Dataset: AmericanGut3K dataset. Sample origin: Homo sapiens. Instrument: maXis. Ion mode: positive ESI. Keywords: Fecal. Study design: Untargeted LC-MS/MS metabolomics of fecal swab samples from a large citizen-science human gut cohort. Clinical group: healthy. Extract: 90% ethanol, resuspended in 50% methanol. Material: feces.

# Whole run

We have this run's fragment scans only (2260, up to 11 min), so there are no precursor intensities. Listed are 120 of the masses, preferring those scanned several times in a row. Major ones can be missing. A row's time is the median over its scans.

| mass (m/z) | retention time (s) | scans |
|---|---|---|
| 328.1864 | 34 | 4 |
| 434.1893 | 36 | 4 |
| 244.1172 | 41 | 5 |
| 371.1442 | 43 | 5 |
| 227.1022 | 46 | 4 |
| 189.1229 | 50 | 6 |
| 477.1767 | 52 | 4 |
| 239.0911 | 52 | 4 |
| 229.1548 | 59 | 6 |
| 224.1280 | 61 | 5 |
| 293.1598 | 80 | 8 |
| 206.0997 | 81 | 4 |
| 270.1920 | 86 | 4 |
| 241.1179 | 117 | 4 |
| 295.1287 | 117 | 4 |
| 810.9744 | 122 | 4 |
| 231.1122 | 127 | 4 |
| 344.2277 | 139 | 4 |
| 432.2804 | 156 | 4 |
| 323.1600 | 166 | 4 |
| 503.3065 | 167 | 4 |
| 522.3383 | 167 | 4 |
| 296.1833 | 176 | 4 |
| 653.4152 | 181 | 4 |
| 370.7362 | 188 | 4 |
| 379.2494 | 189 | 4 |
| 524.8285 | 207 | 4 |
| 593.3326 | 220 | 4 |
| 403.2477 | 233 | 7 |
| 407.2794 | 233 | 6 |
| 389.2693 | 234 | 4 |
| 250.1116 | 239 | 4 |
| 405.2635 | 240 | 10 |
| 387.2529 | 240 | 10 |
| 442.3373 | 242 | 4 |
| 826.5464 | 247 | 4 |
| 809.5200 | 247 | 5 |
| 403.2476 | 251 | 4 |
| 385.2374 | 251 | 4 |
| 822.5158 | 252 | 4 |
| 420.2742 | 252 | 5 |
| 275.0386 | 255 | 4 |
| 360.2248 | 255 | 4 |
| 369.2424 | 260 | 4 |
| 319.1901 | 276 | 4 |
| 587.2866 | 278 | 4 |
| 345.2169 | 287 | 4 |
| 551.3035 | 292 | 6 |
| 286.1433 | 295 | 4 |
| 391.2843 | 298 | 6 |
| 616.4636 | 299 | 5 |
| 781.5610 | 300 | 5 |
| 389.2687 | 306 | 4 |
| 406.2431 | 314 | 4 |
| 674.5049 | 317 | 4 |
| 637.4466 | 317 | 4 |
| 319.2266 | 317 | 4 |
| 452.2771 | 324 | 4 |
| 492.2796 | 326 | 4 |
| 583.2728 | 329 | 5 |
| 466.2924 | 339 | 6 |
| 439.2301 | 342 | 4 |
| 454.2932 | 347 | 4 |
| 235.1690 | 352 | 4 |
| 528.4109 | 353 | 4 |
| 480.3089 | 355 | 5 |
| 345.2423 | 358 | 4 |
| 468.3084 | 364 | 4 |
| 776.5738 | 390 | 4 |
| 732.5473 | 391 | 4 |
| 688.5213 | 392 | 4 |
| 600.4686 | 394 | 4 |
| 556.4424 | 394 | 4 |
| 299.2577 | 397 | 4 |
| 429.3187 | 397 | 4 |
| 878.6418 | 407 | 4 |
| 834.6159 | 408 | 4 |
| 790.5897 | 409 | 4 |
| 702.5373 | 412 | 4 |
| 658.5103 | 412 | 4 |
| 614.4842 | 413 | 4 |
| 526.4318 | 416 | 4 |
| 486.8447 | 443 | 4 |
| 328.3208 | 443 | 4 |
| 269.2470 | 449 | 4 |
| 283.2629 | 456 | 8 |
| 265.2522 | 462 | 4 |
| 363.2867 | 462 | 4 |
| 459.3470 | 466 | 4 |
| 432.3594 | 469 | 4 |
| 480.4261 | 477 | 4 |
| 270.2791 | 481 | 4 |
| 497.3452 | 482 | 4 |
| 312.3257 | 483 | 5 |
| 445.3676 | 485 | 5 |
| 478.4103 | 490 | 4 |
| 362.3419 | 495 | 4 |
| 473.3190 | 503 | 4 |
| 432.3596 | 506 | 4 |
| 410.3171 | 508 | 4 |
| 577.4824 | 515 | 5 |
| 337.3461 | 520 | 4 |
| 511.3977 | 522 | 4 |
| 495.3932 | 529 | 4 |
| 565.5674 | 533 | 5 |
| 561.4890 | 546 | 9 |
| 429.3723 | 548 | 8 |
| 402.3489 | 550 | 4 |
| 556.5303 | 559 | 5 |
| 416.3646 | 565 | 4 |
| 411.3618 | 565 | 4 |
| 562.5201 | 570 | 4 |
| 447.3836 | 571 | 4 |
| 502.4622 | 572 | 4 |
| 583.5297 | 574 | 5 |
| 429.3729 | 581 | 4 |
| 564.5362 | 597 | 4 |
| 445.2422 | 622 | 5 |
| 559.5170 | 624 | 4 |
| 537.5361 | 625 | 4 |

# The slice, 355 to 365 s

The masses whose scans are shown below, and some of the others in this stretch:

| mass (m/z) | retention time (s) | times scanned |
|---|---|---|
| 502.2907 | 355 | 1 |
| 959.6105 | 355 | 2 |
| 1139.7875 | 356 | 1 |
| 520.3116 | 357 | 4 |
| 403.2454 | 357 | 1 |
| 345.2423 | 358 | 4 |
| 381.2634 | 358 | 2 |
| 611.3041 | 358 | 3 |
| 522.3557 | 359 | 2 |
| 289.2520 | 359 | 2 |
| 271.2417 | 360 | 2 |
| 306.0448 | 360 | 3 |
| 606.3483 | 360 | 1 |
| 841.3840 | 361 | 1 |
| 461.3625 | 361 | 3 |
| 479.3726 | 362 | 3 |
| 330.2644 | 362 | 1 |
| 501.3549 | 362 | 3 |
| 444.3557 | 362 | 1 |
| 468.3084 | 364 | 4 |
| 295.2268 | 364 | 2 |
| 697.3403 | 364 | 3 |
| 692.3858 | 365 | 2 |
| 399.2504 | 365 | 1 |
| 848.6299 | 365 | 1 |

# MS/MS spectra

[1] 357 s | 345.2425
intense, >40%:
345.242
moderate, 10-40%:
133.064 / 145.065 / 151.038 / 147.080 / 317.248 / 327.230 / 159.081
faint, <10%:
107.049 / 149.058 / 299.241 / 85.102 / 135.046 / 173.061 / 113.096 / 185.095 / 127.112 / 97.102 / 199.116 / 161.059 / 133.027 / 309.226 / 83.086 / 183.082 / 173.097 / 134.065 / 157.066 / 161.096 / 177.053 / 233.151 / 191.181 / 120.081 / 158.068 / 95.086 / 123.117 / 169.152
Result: Mass differences fit CO to 317.248. By mass alone: 127.112 C8H15O+, 123.117 C9H15+, 120.081 C8H10N+, 113.096 C7H13O+, 85.102 C6H13+, 83.086 C6H11+.

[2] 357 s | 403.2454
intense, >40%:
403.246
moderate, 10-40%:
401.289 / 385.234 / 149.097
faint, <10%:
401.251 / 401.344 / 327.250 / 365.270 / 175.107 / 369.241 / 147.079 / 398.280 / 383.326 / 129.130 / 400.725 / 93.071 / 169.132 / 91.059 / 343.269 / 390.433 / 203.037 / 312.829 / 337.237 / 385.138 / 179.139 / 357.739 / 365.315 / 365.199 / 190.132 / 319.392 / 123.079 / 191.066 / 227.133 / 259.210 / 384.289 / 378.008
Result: Ion formula probably C22H36NaO5+.

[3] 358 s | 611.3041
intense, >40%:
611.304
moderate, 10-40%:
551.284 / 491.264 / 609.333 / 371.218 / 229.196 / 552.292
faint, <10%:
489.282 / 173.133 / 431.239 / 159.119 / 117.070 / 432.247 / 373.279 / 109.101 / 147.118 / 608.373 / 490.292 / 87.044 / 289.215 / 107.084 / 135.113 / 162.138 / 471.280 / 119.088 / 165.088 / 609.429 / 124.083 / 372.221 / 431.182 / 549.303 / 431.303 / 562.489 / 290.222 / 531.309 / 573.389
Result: Ion formula probably C29H48NaO12+. This scan alone may not settle the call.
Annotated peaks: m/z 611.304 precursor; m/z 549.303 C28H46NaO9+ (loss of CH2O3); m/z 491.264 C27H39O8+; m/z 471.280 C21H43O11+; m/z 432.247 C23H37NaO6+•; m/z 431.239 C23H36NaO6+; m/z 371.218 C21H32NaO4+; m/z 289.215 C19H29O2+; m/z 173.133 C13H17+; m/z 165.088 C8H14NaO2+; m/z 117.070 C9H9+; m/z 109.101 C8H13+; m/z 107.084 C8H11+; m/z 87.044 C4H7O2+

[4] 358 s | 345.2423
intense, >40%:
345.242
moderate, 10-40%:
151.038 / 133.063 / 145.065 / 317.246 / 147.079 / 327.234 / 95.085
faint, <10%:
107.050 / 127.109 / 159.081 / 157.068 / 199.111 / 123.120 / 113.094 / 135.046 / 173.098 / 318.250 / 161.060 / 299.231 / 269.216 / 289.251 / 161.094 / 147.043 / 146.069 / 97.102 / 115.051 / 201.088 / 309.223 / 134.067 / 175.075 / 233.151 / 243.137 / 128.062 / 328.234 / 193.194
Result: Ion C22H33O3+, likely [M+H]+ of C22H32O3; structure open.

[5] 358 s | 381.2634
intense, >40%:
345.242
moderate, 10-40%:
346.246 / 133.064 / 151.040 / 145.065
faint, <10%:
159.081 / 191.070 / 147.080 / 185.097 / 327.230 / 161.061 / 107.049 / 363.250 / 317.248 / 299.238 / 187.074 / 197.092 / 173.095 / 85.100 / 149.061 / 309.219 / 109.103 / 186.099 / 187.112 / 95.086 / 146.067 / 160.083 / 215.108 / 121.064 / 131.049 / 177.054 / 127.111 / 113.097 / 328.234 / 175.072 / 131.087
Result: The ion is C22H37O5+.
Annotated peaks: m/z 345.242 C22H33O3+ (loss of 2 H2O); m/z 327.230 C22H31O2+ (loss of 3 H2O); m/z 317.248 C21H33O2+ (loss of CH2O2 + H2O); m/z 191.070 C11H11O3+; m/z 185.097 C13H13O+; m/z 159.081 C11H11O+; m/z 147.080 C10H11O+; m/z 145.065 C10H9O+; m/z 133.064 C9H9O+; m/z 107.049 C7H7O+

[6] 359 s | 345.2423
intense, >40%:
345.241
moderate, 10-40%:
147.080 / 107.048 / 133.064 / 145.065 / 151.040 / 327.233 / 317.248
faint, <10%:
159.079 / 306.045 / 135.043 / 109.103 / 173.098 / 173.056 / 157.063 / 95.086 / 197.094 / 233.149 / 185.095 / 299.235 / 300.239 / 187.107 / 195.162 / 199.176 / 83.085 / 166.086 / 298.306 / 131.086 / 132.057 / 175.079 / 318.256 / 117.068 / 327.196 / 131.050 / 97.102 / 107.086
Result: Ion C22H33O3+, likely [M+H]+ of C22H32O3; structure open.

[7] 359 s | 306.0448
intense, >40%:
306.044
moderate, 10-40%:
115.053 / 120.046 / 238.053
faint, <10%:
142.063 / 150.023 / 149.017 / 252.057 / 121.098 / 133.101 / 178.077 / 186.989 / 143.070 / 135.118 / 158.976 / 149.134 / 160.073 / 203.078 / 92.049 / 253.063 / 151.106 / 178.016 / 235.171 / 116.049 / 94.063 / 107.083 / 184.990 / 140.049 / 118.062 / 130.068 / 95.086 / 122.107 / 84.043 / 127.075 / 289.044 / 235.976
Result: Ion formula probably C16H14Cl2NO+.

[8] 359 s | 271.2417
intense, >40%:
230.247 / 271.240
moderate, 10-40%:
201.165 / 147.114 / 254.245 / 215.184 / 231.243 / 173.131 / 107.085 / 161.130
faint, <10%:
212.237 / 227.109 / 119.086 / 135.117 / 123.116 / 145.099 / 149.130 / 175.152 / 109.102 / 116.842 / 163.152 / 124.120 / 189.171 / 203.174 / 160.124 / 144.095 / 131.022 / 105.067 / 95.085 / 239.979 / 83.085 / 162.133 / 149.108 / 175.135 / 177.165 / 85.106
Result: Ion formula probably C20H31+. This scan alone may not settle the call. Some main peaks are unassigned, so the spectrum may be mixed.

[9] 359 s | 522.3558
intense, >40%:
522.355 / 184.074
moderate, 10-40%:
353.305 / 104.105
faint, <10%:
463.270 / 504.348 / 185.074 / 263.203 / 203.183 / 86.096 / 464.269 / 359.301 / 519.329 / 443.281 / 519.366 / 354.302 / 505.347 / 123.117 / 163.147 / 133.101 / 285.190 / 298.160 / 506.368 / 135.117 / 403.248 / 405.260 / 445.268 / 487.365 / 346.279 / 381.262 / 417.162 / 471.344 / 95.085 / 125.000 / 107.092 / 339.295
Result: The ion is C26H53NO7P+.

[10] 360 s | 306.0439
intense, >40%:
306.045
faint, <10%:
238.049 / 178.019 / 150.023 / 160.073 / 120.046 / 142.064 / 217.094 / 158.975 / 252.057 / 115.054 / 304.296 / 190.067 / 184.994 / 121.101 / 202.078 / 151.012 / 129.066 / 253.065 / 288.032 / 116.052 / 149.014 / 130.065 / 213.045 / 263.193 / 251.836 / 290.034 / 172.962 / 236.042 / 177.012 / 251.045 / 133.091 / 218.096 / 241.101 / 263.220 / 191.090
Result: Ion formula probably C16H14Cl2NO+. This scan alone may not settle the call.

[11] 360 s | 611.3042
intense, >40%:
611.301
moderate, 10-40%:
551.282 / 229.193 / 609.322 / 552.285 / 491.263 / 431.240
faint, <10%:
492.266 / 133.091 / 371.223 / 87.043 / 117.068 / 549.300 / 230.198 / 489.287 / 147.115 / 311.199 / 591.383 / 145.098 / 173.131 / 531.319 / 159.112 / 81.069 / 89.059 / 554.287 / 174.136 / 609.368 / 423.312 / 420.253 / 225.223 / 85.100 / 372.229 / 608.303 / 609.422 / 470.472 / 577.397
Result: Ion C29H48NaO12+, likely [M+Na]+ of C29H48O12; structure open. This scan alone may not settle the call.
Annotated peaks: m/z 611.301 precursor; m/z 551.282 C27H44NaO10+ (loss of C2H4O2); m/z 549.300 C28H46NaO9+ (loss of CH2O3); m/z 431.240 C23H36NaO6+; m/z 423.312 C25H43O5+; m/z 173.131 C13H17+; m/z 89.059 C4H9O2+; m/z 87.043 C4H7O2+; m/z 85.100 C6H13+; m/z 81.069 C6H9+

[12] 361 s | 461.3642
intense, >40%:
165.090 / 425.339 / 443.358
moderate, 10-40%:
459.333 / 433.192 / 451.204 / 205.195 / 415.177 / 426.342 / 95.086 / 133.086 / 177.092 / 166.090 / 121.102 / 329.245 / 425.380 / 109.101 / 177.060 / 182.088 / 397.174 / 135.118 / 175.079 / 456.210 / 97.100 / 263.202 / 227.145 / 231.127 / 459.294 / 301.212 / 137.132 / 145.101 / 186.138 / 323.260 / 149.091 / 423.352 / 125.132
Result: Ion formula probably C29H49O4+. This scan alone may not settle the call.

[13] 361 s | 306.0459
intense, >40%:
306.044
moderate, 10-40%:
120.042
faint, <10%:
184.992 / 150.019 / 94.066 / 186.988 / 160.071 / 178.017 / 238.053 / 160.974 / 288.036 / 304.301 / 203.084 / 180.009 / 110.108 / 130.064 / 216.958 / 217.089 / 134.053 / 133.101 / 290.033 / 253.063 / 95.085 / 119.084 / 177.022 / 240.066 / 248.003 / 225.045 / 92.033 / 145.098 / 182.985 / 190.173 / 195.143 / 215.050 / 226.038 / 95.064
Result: Mass differences fit H2O to 288.036. By mass alone: 95.085 C7H11+.

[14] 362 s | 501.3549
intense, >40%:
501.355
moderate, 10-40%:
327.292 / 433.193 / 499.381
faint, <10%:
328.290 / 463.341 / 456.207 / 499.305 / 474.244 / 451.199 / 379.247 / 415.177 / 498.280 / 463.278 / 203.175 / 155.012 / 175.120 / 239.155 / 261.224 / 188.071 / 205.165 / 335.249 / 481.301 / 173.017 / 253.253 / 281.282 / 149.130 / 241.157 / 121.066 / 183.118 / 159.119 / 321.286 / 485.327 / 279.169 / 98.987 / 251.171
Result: Ion formula probably C29H50NaO5+. Another ion of the same compound would help confirm this.

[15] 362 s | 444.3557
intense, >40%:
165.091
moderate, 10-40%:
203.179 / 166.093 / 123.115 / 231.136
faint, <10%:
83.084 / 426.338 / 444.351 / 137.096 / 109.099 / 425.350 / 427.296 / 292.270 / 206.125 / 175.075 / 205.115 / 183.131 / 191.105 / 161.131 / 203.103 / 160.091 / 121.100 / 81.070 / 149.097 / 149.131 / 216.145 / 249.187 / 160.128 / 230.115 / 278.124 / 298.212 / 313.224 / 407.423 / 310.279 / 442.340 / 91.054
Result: By mass alone: 149.131 C11H17+, 137.096 C9H13O+, 121.100 C9H13+, 81.070 C6H9+.

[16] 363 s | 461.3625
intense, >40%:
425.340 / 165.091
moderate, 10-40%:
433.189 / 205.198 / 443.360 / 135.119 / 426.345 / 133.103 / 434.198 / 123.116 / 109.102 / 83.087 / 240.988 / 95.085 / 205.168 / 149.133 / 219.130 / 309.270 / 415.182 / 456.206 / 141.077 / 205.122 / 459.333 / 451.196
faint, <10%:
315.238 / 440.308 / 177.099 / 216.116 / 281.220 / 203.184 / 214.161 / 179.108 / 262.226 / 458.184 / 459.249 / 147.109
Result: The ion is C29H49O4+.

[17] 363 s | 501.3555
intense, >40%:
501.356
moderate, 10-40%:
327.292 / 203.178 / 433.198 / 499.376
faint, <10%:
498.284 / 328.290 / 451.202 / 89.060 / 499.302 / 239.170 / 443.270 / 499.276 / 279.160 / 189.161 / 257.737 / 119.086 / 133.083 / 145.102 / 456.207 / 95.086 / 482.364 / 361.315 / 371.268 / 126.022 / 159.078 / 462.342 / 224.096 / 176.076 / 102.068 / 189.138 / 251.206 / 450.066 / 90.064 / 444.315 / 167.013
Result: Ion formula probably C29H50NaO5+. Another ion of the same compound would help confirm this.

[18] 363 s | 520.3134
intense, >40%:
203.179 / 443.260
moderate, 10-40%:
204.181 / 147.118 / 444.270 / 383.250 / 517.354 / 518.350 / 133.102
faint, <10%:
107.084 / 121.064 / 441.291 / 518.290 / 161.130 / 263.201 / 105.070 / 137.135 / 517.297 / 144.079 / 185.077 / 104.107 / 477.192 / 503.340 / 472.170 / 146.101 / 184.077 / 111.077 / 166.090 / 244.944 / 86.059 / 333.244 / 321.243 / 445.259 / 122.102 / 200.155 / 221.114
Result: The ion is C25H46NO10+. This scan alone may not settle the call.
Annotated peaks: m/z 444.270 C23H40O8+•; m/z 263.201 C17H27O2+; m/z 203.179 C15H23+; m/z 121.064 C8H9O+; m/z 105.070 C8H9+

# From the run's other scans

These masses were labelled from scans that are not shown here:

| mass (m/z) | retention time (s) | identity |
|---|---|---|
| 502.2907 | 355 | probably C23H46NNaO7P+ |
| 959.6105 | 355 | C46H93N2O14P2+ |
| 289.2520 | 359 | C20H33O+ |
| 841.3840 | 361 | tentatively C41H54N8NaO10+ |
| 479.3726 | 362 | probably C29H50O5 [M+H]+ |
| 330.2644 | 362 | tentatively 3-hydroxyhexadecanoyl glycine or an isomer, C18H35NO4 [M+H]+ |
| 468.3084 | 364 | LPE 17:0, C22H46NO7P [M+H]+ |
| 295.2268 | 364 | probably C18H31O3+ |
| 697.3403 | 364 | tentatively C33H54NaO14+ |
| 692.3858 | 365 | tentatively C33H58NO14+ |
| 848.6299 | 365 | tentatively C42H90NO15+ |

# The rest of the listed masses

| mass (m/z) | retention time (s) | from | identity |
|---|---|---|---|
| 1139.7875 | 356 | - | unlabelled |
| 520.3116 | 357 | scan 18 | probably C25H46NO10+ |
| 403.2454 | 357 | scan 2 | tentatively C22H36NaO5+ |
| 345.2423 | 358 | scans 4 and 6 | probably C22H32O3 [M+H]+ |
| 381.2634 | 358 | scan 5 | C22H37O5+ |
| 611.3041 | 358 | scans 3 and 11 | probably C29H48O12 [M+Na]+ |
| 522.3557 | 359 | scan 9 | probably C26H53NO7P+ |
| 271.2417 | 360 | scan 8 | tentatively C20H31+ (the spectrum may be mixed) |
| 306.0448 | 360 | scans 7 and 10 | tentatively C16H14Cl2NO+ |
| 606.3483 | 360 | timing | probably [M+NH4]+ of the molecule that gives 611.3041 (C29H48O12) |
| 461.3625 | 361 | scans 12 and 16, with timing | probably [M+H-H2O]+ of the molecule that gives 479.3726 (C29H50O5) |
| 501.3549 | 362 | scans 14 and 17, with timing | probably [M+Na]+ of the molecule that gives 479.3726 (C29H50O5) |
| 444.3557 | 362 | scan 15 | unlabelled |
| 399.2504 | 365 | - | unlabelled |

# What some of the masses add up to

- At 358 s, 2 masses probably come from one molecule, C29H48O12: 611.3041 [M+Na]+ and 606.3483 [M+NH4]+.
- At 362 s, 3 masses probably come from one molecule, C29H50O5: 479.3726 [M+H]+, 501.3549 [M+Na]+ and 461.3625 [M+H-H2O]+.